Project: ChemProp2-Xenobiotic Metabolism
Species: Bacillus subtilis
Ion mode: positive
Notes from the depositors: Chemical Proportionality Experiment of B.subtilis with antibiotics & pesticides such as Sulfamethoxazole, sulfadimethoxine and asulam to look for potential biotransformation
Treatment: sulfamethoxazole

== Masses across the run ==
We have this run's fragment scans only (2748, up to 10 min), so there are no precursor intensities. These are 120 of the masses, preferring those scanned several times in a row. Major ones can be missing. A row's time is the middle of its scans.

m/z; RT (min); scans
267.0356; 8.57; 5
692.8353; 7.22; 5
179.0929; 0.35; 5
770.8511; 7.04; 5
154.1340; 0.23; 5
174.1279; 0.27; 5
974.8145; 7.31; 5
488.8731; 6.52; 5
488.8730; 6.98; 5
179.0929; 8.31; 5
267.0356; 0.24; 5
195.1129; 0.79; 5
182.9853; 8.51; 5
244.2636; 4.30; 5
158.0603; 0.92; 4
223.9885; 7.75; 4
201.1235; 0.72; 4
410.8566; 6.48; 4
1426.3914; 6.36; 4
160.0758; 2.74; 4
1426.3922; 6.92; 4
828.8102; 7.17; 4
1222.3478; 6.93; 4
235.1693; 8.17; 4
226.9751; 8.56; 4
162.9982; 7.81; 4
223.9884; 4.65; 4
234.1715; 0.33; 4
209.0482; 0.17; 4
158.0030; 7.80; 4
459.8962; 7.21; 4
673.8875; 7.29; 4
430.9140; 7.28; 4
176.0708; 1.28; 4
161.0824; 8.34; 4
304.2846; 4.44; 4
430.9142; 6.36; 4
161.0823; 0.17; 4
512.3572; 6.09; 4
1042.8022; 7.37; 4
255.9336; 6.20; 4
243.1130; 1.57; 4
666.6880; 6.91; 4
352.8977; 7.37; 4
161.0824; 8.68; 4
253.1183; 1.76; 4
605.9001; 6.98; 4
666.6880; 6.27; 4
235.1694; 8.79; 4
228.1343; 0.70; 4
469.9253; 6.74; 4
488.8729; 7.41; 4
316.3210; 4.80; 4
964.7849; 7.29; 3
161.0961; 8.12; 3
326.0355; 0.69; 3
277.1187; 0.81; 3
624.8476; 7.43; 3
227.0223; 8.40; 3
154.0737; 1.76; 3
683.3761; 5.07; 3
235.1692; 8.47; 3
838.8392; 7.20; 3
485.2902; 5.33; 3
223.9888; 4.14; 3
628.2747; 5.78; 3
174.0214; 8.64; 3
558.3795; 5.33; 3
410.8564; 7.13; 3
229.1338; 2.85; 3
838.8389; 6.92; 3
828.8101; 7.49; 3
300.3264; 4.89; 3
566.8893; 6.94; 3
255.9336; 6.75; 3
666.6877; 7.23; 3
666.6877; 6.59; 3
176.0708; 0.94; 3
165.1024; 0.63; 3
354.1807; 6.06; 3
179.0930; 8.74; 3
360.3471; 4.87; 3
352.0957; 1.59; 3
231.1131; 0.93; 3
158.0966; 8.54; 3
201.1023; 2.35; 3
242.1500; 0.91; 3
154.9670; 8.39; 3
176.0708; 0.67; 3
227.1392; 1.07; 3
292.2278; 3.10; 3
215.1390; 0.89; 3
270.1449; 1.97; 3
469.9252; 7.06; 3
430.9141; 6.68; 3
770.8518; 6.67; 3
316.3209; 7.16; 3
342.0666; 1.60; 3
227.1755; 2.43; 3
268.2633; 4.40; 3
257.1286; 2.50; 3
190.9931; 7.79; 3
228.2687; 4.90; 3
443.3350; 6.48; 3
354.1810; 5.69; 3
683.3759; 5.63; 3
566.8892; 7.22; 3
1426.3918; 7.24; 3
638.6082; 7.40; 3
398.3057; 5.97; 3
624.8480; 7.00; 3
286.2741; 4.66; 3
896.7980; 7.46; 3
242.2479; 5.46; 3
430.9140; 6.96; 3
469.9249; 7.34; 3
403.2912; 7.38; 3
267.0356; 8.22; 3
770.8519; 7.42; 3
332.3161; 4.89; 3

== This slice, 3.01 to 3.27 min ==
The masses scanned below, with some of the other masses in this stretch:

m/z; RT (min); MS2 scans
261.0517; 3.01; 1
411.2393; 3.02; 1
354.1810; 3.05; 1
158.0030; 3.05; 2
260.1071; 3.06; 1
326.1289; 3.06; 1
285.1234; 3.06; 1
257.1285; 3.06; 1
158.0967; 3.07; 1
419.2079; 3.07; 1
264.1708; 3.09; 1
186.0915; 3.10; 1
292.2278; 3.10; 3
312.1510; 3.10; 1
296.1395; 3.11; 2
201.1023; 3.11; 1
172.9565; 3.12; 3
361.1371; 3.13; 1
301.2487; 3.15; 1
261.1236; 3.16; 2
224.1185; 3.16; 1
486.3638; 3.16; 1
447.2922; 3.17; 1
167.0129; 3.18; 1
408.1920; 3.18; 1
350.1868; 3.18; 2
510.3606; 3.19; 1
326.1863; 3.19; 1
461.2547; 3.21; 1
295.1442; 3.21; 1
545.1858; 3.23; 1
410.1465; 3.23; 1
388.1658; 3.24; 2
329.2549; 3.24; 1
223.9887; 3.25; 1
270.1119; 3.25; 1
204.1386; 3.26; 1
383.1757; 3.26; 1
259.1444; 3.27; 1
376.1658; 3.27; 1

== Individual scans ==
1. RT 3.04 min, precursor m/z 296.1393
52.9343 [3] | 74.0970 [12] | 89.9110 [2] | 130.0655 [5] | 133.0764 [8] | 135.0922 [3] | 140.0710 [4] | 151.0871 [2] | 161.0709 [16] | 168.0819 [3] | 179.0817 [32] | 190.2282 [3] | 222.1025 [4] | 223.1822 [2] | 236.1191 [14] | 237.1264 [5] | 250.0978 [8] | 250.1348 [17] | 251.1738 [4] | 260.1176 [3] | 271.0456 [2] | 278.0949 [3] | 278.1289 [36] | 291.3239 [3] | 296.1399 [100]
C17H18N3O2+; most likely C17H17N3O2 as [M+H]+. No structure assigned. Confidence 0.96.

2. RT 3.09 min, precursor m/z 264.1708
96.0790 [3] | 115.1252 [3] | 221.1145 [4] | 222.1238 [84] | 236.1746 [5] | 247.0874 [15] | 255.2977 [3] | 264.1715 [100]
Ion formula C14H22N3O2+; adduct and structure open. This ion alone may not settle the call. Confidence 0.96.

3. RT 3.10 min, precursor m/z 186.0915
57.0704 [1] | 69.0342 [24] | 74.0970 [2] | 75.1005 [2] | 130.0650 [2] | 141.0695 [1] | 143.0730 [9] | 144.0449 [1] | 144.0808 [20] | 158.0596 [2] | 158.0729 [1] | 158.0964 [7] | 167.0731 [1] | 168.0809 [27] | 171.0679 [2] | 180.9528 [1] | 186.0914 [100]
Precursor loses H2O to 168.0809, CO to 158.0964, C2H2O to 144.0808. C12H12NO+; most likely C12H11NO as [M+H]+. No structure assigned. Confidence 0.86.
Structure candidates for C12H11NO [M+H]+, most likely first: N-(2-ethynylphenyl)but-2-enamide, C#Cc1ccccc1NC(=O)C=CC: 0.05; 1-(1H-indol-3-yl)but-2-en-1-one, CC=CC(=O)c1c[nH]c2ccccc12: 0.05; something else: 0.90

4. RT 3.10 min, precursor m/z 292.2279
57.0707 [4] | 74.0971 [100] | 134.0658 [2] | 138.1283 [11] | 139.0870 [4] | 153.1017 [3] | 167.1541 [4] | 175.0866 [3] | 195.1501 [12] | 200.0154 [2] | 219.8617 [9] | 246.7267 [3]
Ion formula C18H30NO2+; adduct and structure open. A better scan would help confirm this. Confidence 0.96.

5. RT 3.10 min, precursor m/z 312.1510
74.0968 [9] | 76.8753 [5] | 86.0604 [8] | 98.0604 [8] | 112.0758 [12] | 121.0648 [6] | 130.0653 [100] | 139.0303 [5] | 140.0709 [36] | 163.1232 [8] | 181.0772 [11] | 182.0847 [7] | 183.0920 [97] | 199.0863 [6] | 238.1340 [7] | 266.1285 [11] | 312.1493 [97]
Fragments with one fitting formula: 130.0653 C9H8N+, 112.0758 C6H10NO+, 98.0604 C5H8NO+, 86.0604 C4H8NO+, 74.0968 C4H12N+. Formula: undetermined. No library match.

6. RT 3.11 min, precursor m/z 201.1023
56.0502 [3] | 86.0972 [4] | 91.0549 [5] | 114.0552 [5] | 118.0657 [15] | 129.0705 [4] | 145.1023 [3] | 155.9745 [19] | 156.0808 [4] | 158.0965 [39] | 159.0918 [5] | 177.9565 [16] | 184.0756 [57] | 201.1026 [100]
Precursor loses NH3 to 184.0756, HNCO to 158.0965. Fragments with one fitting formula: 159.0918 C10H11N2+, 158.0965 C11H12N+, 156.0808 C11H10N+, 129.0705 C10H9+, 118.0657 C8H8N+. Formula: undetermined. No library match.

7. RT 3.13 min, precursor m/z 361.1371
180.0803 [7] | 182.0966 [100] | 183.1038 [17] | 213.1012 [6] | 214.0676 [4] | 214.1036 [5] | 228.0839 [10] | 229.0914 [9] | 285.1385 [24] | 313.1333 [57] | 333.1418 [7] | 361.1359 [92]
Precursor loses CH4S to 313.1333. Best ion formula, uncertain: C22H21N2OS+. Confidence 0.83.

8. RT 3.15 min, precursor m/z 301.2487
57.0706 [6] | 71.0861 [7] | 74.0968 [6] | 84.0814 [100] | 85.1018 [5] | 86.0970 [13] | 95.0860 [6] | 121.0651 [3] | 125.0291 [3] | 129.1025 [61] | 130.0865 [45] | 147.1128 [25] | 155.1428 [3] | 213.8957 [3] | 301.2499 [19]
Putatively Lys-C10:0 (C16H32N2O3, [M+H]+): CCCCCCCCCC(=O)NC(CCCCN)C(=O)O The spectrum does not separate it from C10:0 N-Acyl Lysine (CCCCCCCCCC(=O)NCCCCC(N)C(=O)O).

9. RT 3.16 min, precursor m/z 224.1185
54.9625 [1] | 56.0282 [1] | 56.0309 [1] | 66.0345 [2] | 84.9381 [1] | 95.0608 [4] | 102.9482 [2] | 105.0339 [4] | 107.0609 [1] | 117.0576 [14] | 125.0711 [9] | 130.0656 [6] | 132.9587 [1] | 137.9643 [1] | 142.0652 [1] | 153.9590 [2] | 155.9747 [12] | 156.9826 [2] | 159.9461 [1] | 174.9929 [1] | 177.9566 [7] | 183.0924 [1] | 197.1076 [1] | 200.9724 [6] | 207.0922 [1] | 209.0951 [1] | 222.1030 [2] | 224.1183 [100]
Ion formula C14H14N3+; adduct and structure open.

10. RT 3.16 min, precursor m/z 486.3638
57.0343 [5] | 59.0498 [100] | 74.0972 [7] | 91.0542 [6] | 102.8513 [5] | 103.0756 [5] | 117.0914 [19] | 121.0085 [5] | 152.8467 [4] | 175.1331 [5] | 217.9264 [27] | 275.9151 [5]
Best ion formula, uncertain: C23H52NO9+. Confidence 0.57.
Structure candidates for C23H48O9 [M+NH4]+, most likely first: CC(CO)OCC(C)OCC(C)OCC(C)OCC(C)OCC(C)OCC(C)OCCO (in silico): 0.11; CC(O)COC(C)COC(C)COC(C)COC(C)COC(C)COC(C)COCCO (in silico): 0.03; something else: 0.86

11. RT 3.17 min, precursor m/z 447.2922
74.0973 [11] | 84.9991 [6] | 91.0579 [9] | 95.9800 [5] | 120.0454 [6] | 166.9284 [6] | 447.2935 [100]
Best ion formula, uncertain: C21H44NaO8+. This ion alone may not settle the call.

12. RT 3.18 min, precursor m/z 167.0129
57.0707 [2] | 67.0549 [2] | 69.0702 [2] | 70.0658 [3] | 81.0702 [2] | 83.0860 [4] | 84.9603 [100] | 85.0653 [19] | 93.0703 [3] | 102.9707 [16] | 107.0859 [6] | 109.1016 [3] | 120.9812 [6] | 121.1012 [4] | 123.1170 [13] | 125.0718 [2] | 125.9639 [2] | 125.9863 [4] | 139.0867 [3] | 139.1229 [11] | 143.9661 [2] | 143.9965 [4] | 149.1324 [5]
Probably not a sample metabolite as such: calcium adduct ion, CaC5H7N2O2+. Confidence 0.54.

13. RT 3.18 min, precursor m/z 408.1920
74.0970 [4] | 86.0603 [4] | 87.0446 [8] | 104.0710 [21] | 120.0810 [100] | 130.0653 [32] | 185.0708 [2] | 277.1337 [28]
C23H26N3O4+; most likely C23H25N3O4 as [M+H]+. No structure assigned. Confidence 0.96. Likely class: Carboxylic acids and derivatives.
Structure candidates for C23H25N3O4 [M+H]+, most likely first: O=C(O)CCCNC(=O)C(Cc1ccccc1)NC(=O)Cc1c[nH]c2ccccc12 (in silico): 0.21; something else: 0.79

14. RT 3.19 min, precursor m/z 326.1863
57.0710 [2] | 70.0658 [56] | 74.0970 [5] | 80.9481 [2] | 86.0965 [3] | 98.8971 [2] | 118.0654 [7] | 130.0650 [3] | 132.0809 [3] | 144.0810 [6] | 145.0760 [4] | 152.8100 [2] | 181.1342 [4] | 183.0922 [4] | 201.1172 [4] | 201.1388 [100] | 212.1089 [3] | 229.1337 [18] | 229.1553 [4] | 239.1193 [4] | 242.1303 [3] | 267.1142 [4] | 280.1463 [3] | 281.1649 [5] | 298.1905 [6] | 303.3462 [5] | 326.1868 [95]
C19H24N3O2+; most likely C19H23N3O2 as [M+H]+. No structure assigned. Confidence 0.74. Likely class: Carboxylic acids and derivatives.
Structure candidates for C19H23N3O2 [M+H]+, most likely first: CC(C)CC1(c2c[nH]c3ccccc23)NC(=O)C2CCCN2C1=O: 0.13; something else: 0.87

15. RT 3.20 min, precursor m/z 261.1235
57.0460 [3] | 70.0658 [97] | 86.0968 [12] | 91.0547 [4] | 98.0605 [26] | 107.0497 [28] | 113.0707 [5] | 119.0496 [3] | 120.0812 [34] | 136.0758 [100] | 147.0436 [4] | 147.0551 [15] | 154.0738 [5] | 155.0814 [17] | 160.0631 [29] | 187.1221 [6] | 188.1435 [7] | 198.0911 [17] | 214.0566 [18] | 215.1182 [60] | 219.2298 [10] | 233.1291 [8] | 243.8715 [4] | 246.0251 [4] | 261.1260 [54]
Precursor loses CH2O2 to 215.1182. Fragments with one fitting formula: 155.0814 C7H11N2O2+, 136.0758 C8H10NO+, 120.0812 C8H10N+, 107.0497 C7H7O+, 98.0605 C5H8NO+. Formula: undetermined. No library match.

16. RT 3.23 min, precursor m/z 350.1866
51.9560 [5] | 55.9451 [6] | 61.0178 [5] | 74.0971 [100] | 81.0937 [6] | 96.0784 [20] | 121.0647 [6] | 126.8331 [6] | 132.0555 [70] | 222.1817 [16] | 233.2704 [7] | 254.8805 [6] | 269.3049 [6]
Best ion formula, uncertain: C21H24N3O2+. This ion alone may not settle the call. Confidence 0.81.

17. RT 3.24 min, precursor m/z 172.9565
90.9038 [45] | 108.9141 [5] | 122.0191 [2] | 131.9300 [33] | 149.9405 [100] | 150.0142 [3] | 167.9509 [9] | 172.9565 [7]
Likely inorganic or metal-containing ion. Confidence 0.80.

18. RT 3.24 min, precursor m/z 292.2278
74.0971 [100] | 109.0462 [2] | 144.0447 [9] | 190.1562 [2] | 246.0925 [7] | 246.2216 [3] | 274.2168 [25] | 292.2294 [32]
Precursor loses H2O to 274.2168. Best ion formula, uncertain: C18H30NO2+. A better scan would help confirm this. Confidence 0.76.

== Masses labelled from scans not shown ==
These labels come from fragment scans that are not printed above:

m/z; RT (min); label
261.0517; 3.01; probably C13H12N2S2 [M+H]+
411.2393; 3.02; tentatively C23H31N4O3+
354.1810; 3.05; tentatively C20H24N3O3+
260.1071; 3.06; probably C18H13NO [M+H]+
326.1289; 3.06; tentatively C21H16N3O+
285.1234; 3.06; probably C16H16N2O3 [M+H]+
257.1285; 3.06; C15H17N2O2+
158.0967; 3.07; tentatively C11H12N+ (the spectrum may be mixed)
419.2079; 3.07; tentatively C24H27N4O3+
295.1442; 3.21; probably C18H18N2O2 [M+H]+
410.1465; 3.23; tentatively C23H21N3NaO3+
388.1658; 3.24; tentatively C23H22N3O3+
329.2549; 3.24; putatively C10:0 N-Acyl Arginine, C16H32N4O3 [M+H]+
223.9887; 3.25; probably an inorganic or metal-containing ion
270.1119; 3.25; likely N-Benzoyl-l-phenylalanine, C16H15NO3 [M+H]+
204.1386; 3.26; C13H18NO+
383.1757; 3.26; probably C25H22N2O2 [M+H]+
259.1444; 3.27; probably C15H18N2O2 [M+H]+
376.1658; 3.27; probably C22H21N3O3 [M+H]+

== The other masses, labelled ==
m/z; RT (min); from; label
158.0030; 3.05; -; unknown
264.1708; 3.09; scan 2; probably C14H22N3O2+
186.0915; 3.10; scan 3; probably C12H11NO [M+H]+
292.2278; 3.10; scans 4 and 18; probably C18H30NO2+
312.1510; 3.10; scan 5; unknown
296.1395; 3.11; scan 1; probably C17H17N3O2 [M+H]+
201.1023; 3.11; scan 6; unknown
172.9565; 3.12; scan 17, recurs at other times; probably an inorganic or metal-containing ion (perhaps background, or a peak's tail)
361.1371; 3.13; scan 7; tentatively C22H21N2OS+
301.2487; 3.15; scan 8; putatively Lys-C10:0 or an isomer, C16H32N2O3 [M+H]+
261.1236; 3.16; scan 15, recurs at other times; unknown (perhaps background, or a peak's tail)
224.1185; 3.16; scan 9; probably C14H14N3+
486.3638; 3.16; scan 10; tentatively C23H52NO9+
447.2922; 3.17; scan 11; tentatively C21H44NaO8+
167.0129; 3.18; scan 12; probably a calcium adduct ion
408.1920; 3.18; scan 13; probably C23H25N3O4 [M+H]+
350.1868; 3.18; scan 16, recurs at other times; tentatively C21H24N3O2+ (perhaps background, or a peak's tail)
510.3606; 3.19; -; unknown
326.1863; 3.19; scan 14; probably C19H23N3O2 [M+H]+
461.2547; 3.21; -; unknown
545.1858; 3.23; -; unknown